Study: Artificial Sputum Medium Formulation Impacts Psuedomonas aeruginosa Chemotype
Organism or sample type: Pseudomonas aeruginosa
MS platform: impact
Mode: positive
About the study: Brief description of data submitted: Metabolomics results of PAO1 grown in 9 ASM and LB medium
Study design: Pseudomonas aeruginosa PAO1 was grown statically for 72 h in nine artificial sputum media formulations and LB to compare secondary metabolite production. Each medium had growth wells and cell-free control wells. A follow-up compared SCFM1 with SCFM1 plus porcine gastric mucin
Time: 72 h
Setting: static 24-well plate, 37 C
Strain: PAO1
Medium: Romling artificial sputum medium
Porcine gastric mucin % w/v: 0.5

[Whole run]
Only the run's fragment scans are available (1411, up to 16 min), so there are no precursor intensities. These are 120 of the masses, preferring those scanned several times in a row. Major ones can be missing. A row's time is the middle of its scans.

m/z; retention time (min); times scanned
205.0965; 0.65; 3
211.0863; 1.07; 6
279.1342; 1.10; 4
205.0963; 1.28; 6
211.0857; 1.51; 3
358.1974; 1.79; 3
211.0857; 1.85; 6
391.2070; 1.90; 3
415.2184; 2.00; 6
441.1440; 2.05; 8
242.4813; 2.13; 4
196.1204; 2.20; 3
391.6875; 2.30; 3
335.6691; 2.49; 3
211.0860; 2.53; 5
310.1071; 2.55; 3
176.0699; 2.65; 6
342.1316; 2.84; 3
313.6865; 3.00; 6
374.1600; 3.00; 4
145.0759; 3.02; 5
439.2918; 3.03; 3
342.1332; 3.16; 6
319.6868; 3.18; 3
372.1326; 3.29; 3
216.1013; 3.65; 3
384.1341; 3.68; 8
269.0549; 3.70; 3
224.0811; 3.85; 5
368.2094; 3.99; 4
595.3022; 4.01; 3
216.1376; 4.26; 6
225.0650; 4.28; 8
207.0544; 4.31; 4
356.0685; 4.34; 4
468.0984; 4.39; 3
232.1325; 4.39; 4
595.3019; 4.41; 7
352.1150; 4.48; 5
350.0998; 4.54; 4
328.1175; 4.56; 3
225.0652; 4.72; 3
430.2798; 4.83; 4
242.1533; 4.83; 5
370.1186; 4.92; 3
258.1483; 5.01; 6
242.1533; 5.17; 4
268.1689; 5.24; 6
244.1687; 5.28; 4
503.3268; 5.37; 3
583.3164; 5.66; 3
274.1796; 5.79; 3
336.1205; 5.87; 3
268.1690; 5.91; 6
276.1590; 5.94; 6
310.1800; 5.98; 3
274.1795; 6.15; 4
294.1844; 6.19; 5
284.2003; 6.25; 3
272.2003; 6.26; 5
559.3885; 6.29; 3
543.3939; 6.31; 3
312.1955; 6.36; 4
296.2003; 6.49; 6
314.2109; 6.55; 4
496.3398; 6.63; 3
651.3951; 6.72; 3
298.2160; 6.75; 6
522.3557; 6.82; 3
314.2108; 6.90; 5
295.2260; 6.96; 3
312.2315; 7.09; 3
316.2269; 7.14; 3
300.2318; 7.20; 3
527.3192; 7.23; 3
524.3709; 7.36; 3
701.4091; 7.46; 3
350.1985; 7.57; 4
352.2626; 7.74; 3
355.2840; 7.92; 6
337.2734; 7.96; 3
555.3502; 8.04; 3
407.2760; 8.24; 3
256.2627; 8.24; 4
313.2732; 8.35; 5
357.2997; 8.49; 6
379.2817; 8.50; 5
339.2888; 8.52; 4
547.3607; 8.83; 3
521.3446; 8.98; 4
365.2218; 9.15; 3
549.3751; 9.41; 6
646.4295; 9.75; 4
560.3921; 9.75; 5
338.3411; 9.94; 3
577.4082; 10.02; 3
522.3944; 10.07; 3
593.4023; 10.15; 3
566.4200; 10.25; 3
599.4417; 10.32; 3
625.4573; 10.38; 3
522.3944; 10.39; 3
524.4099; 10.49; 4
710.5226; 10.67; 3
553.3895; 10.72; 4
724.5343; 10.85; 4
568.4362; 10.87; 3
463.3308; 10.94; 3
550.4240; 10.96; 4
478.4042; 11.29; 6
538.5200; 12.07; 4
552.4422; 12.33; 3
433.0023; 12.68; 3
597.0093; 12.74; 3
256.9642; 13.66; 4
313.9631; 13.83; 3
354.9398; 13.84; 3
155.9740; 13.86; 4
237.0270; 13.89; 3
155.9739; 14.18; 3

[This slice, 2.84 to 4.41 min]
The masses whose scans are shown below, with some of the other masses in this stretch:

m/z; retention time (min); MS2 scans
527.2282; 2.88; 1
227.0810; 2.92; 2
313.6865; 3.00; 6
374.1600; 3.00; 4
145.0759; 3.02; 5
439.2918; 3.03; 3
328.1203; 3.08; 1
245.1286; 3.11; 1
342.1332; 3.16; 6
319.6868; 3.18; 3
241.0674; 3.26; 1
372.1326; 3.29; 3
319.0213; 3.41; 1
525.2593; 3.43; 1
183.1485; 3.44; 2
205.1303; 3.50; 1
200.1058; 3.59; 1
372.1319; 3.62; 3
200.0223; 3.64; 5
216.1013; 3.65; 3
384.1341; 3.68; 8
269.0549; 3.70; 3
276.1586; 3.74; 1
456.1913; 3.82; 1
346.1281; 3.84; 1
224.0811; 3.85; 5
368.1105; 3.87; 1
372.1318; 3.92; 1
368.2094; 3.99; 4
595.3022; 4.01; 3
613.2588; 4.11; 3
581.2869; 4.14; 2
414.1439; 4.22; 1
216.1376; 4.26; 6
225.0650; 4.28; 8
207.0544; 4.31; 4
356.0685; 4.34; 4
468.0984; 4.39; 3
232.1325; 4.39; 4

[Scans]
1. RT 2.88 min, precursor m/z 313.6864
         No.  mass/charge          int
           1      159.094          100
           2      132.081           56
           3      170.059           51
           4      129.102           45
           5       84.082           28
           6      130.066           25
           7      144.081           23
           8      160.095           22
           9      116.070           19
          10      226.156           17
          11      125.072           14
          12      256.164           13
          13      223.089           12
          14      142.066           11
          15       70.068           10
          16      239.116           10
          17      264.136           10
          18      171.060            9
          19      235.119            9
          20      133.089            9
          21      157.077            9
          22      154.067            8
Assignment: Low-mass fragments fit 84.082 C5H10N+. Formula: undetermined. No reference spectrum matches.

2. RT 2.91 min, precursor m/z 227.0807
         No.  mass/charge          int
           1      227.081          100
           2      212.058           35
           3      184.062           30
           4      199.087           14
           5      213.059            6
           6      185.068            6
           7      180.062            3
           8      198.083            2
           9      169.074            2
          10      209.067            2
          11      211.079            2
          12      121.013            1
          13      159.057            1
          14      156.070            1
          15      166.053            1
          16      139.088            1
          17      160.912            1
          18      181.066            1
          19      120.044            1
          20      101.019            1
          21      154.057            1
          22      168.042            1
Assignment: C13H11N2O2+; most likely C13H10N2O2 as [M+H]+. No structure assigned. This scan alone may not settle the call. Estimated probability 0.79.
Peak formulas, by exact mass: m/z 199.087 C12H11N2O+ (loss of CO); m/z 227.081 C13H11N2O2+ precursor

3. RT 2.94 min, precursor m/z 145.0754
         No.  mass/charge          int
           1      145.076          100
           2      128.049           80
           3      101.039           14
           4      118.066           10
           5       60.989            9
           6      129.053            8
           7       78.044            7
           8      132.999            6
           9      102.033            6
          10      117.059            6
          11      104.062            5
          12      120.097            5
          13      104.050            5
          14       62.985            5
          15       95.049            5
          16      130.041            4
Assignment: C9H9N2+; most likely C9H8N2 as [M+H]+. No structure assigned. Estimated probability 0.95.
Peak formulas, by exact mass: m/z 101.039 C8H5+ (loss of CH4N2); m/z 102.033 C7H4N+ (loss of C2H5N); m/z 104.050 C7H6N+ (loss of C2H3N); m/z 118.066 C8H8N+ (loss of HCN); m/z 128.049 C9H6N+ (loss of NH3); m/z 145.076 C9H9N2+ precursor
Chance of each structure for C9H8N2 [M+H]+: 2-aminoquinoline, Nc1ccc2ccccc2n1, p=25%; 4-Aminoquinoline, Nc1ccnc2ccccc12, p=15%; 8-Aminoquinoline, Nc1cccc2cccnc12, p=8%; isoquinolin-1-amine, Nc1nccc2ccccc12, p=3%; something else, p=49%

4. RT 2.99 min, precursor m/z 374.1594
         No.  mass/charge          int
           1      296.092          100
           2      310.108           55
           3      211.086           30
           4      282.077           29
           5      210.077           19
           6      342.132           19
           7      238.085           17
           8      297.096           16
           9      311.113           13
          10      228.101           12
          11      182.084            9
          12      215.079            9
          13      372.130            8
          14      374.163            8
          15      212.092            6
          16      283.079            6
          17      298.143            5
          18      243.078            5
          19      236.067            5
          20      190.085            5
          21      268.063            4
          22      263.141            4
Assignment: Ion formula probably C20H24NO6+. Estimated probability 0.74.
Peak formulas, by exact mass: m/z 190.085 C11H12NO2+ (loss of C9H12O4); m/z 210.077 C10H12NO4+ (loss of C10H12O2); m/z 228.101 C14H14NO2+ (loss of C6H10O4); m/z 238.085 C15H12NO2+ (loss of C5H12O4); m/z 263.141 C19H19O+ (loss of CH5NO5); m/z 296.092 C17H14NO4+; m/z 298.143 C18H20NO3+ (loss of C2H4O3); m/z 310.108 C18H16NO4+; m/z 342.132 C19H20NO5+ (loss of CH4O); m/z 374.163 C20H24NO6+ precursor

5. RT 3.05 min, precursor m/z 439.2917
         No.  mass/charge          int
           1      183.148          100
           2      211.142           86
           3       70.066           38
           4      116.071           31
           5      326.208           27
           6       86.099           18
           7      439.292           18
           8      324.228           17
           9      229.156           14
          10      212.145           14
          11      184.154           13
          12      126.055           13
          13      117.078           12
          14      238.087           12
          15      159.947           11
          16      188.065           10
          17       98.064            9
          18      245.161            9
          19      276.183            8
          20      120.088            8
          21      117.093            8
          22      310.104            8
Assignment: C22H39N4O5+; most likely C22H38N4O5 as [M+H]+. No structure assigned. Estimated probability 0.93. Likely class: Polypeptides. This scan alone may not settle the call.
Peak formulas, by exact mass: m/z 70.066 C4H8N+; m/z 116.071 C5H10NO2+; m/z 126.055 C6H8NO2+; m/z 183.148 C10H19N2O+; m/z 229.156 C11H21N2O3+; m/z 238.087 C15H12NO2+; m/z 245.161 C10H21N4O3+ (loss of C12H18O2); m/z 324.228 C17H30N3O3+ (loss of C5H9NO2); m/z 439.292 C22H39N4O5+ precursor
Chance of each structure for C22H38N4O5 [M+H]+: CCC(C)C(N)C(=O)N1CCCC1C(=O)NC(CC(C)C)C(=O)N1CCCC1C(=O)O (in silico), p=6%; CC(C)CC(N)C(=O)N1CCCC1C(=O)NC(CC(C)C)C(=O)N1CCCC1C(=O)O (in silico), p=6%; CCC(C)C(NC(=O)C1CCCN1C(=O)C(N)CC(C)C)C(=O)N1CCCC1C(=O)O (in silico), p=4%; something else, p=84%

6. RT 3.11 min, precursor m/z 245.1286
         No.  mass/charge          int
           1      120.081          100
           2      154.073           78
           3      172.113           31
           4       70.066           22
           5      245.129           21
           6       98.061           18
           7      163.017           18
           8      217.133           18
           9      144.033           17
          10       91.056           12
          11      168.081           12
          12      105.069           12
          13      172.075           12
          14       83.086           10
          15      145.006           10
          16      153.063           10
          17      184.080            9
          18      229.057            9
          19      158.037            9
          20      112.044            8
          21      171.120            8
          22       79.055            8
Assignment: The ion is C14H17N2O2+. Estimated probability 0.99. Likely class: Carboxylic acids and derivatives.
Peak formulas, by exact mass: m/z 70.066 C4H8N+ (loss of C10H9NO2); m/z 79.055 C6H7+ (loss of C8H10N2O2); m/z 83.086 C6H11+ (loss of C8H6N2O2); m/z 98.061 C5H8NO+ (loss of C9H9NO); m/z 105.069 C8H9+ (loss of C6H8N2O2); m/z 120.081 C8H10N+ (loss of C6H7NO2); m/z 168.081 C12H10N+ (loss of C2H7NO2); m/z 172.075 C11H10NO+ (loss of C3H7NO); m/z 172.113 C12H14N+ (loss of C2H3NO2); m/z 217.133 C13H17N2O+ (loss of CO); m/z 245.129 C14H17N2O2+ precursor

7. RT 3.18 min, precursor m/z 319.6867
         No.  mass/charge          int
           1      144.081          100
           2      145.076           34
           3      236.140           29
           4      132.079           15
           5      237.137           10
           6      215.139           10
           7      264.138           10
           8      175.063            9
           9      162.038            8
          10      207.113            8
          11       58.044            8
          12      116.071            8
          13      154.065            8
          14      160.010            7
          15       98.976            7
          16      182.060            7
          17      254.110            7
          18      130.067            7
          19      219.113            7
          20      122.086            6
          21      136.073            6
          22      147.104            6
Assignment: Low-mass fragments fit 116.071 C5H10NO2+. Formula: undetermined. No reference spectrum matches.

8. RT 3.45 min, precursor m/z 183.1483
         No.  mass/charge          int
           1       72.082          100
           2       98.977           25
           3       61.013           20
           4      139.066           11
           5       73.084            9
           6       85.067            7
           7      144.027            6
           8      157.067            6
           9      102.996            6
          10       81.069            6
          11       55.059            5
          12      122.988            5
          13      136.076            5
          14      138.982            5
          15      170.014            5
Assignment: The ion is C10H19N2O+. Estimated probability 0.92. Likely class: Carboxylic acids and derivatives.
Peak formulas, by exact mass: m/z 72.082 C4H10N+ (loss of C6H9NO); m/z 81.069 C6H9+ (loss of C4H10N2O)

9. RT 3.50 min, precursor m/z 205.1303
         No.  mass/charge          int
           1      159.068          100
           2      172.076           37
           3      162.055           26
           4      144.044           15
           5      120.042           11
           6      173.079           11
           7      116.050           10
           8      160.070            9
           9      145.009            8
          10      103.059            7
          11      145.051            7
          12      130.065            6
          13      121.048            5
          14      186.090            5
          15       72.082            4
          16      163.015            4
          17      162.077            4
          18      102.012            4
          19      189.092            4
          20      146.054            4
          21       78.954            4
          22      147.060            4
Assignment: Formula: undetermined. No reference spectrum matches.

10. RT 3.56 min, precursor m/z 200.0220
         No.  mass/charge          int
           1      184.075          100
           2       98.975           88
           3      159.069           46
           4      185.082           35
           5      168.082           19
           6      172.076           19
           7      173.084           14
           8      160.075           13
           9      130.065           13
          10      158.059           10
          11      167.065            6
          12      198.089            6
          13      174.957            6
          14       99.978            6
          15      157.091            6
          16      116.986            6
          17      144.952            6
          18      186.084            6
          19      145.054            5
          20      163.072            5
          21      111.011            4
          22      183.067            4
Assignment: Reads as inorganic or metal-containing ion. This scan alone may not settle the call. Estimated probability 0.78.

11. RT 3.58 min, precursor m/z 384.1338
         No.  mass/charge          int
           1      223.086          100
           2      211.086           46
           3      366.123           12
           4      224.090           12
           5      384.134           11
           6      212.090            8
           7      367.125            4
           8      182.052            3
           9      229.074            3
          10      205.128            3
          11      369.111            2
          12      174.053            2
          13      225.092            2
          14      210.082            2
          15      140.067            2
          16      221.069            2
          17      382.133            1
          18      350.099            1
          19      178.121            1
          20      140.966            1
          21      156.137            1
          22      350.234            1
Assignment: C23H18N3O3+; most likely C23H17N3O3 as [M+H]+. No structure assigned. This scan alone may not settle the call. Estimated probability 0.73.
Peak formulas, by exact mass: m/z 211.086 C13H11N2O+ (loss of C10H7NO2); m/z 223.086 C14H11N2O+ (loss of C9H7NO2); m/z 366.123 C23H16N3O2+ (loss of H2O); m/z 384.134 C23H18N3O3+ precursor

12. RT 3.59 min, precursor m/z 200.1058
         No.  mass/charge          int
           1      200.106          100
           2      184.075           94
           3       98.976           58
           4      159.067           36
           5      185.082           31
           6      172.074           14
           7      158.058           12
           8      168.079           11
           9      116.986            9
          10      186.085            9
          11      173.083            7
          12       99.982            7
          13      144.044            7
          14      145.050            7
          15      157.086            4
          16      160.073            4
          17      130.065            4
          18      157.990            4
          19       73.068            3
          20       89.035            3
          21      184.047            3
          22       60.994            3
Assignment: Precursor loses C2H4 to 172.074, CH4O to 168.079, C3H6 to 158.058. Formula: undetermined. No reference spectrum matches.

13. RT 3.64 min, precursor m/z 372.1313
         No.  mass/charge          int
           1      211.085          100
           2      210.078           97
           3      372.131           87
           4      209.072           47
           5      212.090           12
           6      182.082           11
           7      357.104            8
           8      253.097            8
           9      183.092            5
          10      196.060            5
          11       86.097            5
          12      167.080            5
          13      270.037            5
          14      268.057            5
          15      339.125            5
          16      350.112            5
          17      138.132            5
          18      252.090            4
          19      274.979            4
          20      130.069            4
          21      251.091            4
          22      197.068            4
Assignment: [M+H]+ of C20H16F3N3O; best candidate, uncertain: O=C(Nc1cccc(C(F)(F)F)c1)c1ccccc1NCc1ccncc1. This scan alone may not settle the call. Estimated probability 0.57.
Peak formulas, by exact mass: m/z 86.097 C5H12N+; m/z 167.080 C6H10F3N2+; m/z 209.072 C13H9N2O+ (loss of C7H8F3N); m/z 211.085 C13H11N2O+ (loss of C7H6F3N); m/z 268.057 C16H8F2NO+ (loss of C4H9FN2); m/z 372.131 C20H17F3N3O+ precursor
Chance of each structure for C20H16F3N3O [M+H]+: O=C(Nc1cccc(C(F)(F)F)c1)c1ccccc1NCc1ccncc1, p=57%; something else, p=43%

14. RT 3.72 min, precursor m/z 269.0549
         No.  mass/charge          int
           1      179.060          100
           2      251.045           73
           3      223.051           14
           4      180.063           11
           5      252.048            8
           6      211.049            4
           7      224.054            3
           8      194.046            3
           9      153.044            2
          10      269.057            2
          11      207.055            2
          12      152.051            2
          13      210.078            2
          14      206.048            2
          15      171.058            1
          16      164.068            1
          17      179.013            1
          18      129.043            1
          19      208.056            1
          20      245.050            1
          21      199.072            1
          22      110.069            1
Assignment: [M+H]+ of C14H8N2O4, probably Phenazine-1,6-dicarboxylic acid, O=C(O)c1cccc2nc3c(C(=O)O)cccc3nc12. Estimated probability 0.79. Likely class: Diazanaphthalenes.
Peak formulas, by exact mass: m/z 179.060 C12H7N2+ (loss of C2H2O4); m/z 211.049 C12H7N2O2+ (loss of C2H2O2); m/z 223.051 C13H7N2O2+ (loss of CH2O2); m/z 269.057 C14H9N2O4+ precursor
Chance of each structure for C14H8N2O4 [M+H]+: Phenazine-1,6-dicarboxylic acid, O=C(O)c1cccc2nc3c(C(=O)O)cccc3nc12, p=79%; something else, p=21%

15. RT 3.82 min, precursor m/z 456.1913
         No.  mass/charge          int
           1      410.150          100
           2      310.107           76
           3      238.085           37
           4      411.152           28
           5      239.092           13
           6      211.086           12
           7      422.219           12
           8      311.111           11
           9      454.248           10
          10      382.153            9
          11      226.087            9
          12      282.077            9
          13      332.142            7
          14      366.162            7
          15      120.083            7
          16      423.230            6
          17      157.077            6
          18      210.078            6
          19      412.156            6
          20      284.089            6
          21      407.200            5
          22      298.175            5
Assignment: Ion formula probably C24H27FN3O5+. This scan alone may not settle the call. Estimated probability 0.72.
Peak formulas, by exact mass: m/z 120.083 C5H11FNO+; m/z 239.092 C12H15O5+; m/z 410.150 C22H21FN3O4+ (loss of C2H6O)

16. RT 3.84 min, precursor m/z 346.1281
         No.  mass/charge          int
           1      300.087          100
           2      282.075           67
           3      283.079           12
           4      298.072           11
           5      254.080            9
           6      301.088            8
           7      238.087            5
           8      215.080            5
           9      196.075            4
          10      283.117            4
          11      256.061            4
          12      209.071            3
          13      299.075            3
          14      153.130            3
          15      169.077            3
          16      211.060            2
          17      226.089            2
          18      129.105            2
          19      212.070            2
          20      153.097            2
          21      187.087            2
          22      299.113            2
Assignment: C18H20NO6+; most likely C18H19NO6 as [M+H]+. No structure assigned. Estimated probability 0.83.
Peak formulas, by exact mass: m/z 196.075 C13H10NO+ (loss of C5H10O5); m/z 238.087 C15H12NO2+ (loss of C3H8O4); m/z 254.080 C15H12NO3+ (loss of C3H8O3); m/z 282.075 C16H12NO4+; m/z 298.072 C16H12NO5+; m/z 300.087 C16H14NO5+ (loss of C2H6O)

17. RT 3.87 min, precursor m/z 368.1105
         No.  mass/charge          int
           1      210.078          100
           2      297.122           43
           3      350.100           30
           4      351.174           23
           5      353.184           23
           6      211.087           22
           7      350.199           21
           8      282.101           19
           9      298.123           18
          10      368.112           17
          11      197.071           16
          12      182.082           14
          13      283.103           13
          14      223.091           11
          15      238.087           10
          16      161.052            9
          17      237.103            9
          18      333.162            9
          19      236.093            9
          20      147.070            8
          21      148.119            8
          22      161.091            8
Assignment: Appears at about the same time as scan 16, and the two masses fit one molecule, C18H19NO6, as [M+H]+ there and [M+Na]+ here. The ion is then C18H19NNaO6+.

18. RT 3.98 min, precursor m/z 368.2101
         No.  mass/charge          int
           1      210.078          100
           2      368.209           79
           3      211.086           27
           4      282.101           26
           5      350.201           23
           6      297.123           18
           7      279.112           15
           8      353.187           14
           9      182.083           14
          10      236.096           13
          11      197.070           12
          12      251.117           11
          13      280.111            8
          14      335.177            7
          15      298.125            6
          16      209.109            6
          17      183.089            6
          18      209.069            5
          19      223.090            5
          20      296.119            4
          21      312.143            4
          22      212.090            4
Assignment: Precursor loses H2O to 350.201. Candidate ion formulas, none certain: C16H34NO6S+ 0.09. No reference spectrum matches.

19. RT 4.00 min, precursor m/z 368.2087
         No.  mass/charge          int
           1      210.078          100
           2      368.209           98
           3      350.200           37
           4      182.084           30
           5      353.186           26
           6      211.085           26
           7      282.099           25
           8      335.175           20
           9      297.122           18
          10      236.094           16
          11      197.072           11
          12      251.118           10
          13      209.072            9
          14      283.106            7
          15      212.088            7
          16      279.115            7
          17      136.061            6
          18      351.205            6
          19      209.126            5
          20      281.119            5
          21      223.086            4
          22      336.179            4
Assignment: Precursor loses H2O to 350.200. Candidate ion formulas, none certain: C19H31ClN3O2+ 0.22; C16H34NO6S+ 0.18. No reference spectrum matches.

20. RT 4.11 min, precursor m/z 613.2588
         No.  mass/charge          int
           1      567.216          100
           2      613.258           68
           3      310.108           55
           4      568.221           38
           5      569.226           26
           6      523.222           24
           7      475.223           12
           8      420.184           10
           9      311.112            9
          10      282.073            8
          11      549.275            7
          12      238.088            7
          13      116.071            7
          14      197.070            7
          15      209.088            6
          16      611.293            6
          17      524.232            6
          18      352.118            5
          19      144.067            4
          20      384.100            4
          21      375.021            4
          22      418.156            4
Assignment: Precursor loses C2H6O to 567.216. Low-mass fragments fit 116.071 C5H10NO2+. Formula: undetermined. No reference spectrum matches.

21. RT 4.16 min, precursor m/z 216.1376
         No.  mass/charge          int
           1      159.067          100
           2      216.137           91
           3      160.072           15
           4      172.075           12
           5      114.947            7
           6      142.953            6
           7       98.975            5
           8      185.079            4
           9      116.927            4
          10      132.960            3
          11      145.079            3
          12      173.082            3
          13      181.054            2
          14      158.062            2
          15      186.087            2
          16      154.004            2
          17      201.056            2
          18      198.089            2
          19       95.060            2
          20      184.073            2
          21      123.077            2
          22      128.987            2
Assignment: [M+H]+ of C14H17NO; best candidate, uncertain: Pseudane V, CCCCCc1cc(=O)c2ccccc2[nH]1. Estimated probability 0.55. Likely class: Quinolines and derivatives. This scan alone may not settle the call.
Peak formulas, by exact mass: m/z 172.075 C11H10NO+ (loss of C3H8); m/z 216.137 C14H18NO+ precursor
Chance of each structure for C14H17NO [M+H]+: Pseudane V, CCCCCc1cc(=O)c2ccccc2[nH]1, p=55%; 2-isopentylquinoline-4-one, CC(C)CCc1cc(=O)c2ccccc2[nH]1, p=7%; something else, p=38%

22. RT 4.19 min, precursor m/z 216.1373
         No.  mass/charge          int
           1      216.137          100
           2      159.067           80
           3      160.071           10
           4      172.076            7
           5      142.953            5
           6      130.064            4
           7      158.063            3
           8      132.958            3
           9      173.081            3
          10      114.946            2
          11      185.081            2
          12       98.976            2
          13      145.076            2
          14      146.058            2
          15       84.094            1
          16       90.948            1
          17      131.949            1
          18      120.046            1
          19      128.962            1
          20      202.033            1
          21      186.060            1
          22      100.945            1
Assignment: [M+H]+ of C14H17NO; best candidate, uncertain: Pseudane V, CCCCCc1cc(=O)c2ccccc2[nH]1. Estimated probability 0.54. Likely class: Quinolines and derivatives. This scan alone may not settle the call.
Peak formulas, by exact mass: m/z 130.064 C9H8N+ (loss of C5H10O); m/z 172.076 C11H10NO+ (loss of C3H8); m/z 216.137 C14H18NO+ precursor
Chance of each structure for C14H17NO [M+H]+: Pseudane V, CCCCCc1cc(=O)c2ccccc2[nH]1, p=54%; 2-isopentylquinoline-4-one, CC(C)CCc1cc(=O)c2ccccc2[nH]1, p=7%; something else, p=39%

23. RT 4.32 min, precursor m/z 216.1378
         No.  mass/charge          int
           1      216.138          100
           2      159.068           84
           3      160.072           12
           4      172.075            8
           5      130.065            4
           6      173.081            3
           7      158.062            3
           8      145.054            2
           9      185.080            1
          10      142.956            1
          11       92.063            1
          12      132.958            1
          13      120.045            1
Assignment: [M+H]+ of C14H17NO; best candidate, uncertain: Pseudane V, CCCCCc1cc(=O)c2ccccc2[nH]1. Estimated probability 0.55. Likely class: Quinolines and derivatives.
Peak formulas, by exact mass: m/z 130.065 C9H8N+ (loss of C5H10O); m/z 172.075 C11H10NO+ (loss of C3H8); m/z 216.138 C14H18NO+ precursor
Chance of each structure for C14H17NO [M+H]+: Pseudane V, CCCCCc1cc(=O)c2ccccc2[nH]1, p=55%; 2-isopentylquinoline-4-one, CC(C)CCc1cc(=O)c2ccccc2[nH]1, p=10%; something else, p=35%

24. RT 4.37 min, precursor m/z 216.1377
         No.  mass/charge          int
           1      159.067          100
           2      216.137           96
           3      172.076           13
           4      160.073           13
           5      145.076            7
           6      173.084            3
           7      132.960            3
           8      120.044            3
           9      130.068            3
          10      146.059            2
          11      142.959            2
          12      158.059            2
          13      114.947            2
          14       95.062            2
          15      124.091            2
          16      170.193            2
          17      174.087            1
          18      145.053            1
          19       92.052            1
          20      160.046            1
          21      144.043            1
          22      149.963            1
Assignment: [M+H]+ of C14H17NO; best candidate, uncertain: Pseudane V, CCCCCc1cc(=O)c2ccccc2[nH]1. Estimated probability 0.54. Likely class: Quinolines and derivatives.
Peak formulas, by exact mass: m/z 172.076 C11H10NO+ (loss of C3H8); m/z 216.137 C14H18NO+ precursor
Chance of each structure for C14H17NO [M+H]+: Pseudane V, CCCCCc1cc(=O)c2ccccc2[nH]1, p=54%; 2-isopentylquinoline-4-one, CC(C)CCc1cc(=O)c2ccccc2[nH]1, p=10%; something else, p=36%

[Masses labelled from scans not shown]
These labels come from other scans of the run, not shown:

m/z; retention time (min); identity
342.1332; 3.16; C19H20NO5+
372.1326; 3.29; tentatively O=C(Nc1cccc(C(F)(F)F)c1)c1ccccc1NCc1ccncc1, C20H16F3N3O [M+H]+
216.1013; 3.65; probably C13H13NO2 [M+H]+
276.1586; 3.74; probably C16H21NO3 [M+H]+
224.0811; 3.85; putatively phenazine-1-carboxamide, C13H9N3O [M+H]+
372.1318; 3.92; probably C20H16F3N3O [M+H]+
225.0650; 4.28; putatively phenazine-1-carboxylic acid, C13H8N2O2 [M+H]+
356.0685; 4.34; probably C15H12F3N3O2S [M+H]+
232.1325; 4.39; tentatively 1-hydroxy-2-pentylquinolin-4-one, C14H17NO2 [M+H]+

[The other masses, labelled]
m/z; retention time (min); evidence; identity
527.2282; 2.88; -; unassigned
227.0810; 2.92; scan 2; probably C13H10N2O2 [M+H]+
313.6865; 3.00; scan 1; unassigned
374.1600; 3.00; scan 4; tentatively C20H24NO6+
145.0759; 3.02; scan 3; probably C9H8N2 [M+H]+
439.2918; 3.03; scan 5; probably C22H38N4O5 [M+H]+
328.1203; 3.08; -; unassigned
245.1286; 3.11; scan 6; C14H17N2O2+
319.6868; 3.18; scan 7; unassigned
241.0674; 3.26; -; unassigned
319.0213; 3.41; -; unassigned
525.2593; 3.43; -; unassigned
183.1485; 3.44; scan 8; C10H19N2O+
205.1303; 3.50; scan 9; unassigned
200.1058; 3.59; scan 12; unassigned
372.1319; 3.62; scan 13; tentatively O=C(Nc1cccc(C(F)(F)F)c1)c1ccccc1NCc1ccncc1, C20H16F3N3O [M+H]+
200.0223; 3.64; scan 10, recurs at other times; probably an inorganic or metal-containing ion (perhaps background, or a peak's tail)
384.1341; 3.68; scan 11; probably C23H17N3O3 [M+H]+
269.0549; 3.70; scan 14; likely Phenazine-1,6-dicarboxylic acid, C14H8N2O4 [M+H]+
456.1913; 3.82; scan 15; tentatively C24H27FN3O5+
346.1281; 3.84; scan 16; probably C18H19NO6 [M+H]+
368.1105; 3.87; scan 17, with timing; probably [M+Na]+ of the molecule that gives 346.1281 (C18H19NO6)
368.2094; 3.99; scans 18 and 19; unassigned
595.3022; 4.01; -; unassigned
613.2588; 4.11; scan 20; unassigned
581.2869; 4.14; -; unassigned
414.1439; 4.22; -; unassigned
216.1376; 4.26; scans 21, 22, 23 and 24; tentatively Pseudane V, C14H17NO [M+H]+
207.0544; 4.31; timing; probably [M+H-H2O]+ of the molecule that gives 225.0650 (putatively phenazine-1-carboxylic acid)
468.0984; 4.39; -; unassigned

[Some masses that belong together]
- At 3.84 min, 2 masses probably come from one molecule, C18H19NO6: 346.1281 [M+H]+ and 368.1105 [M+Na]+.
- At 4.28 min, 2 masses probably come from one molecule, putatively phenazine-1-carboxylic acid (C13H8N2O2): 225.0650 [M+H]+ and 207.0544 [M+H-H2O]+.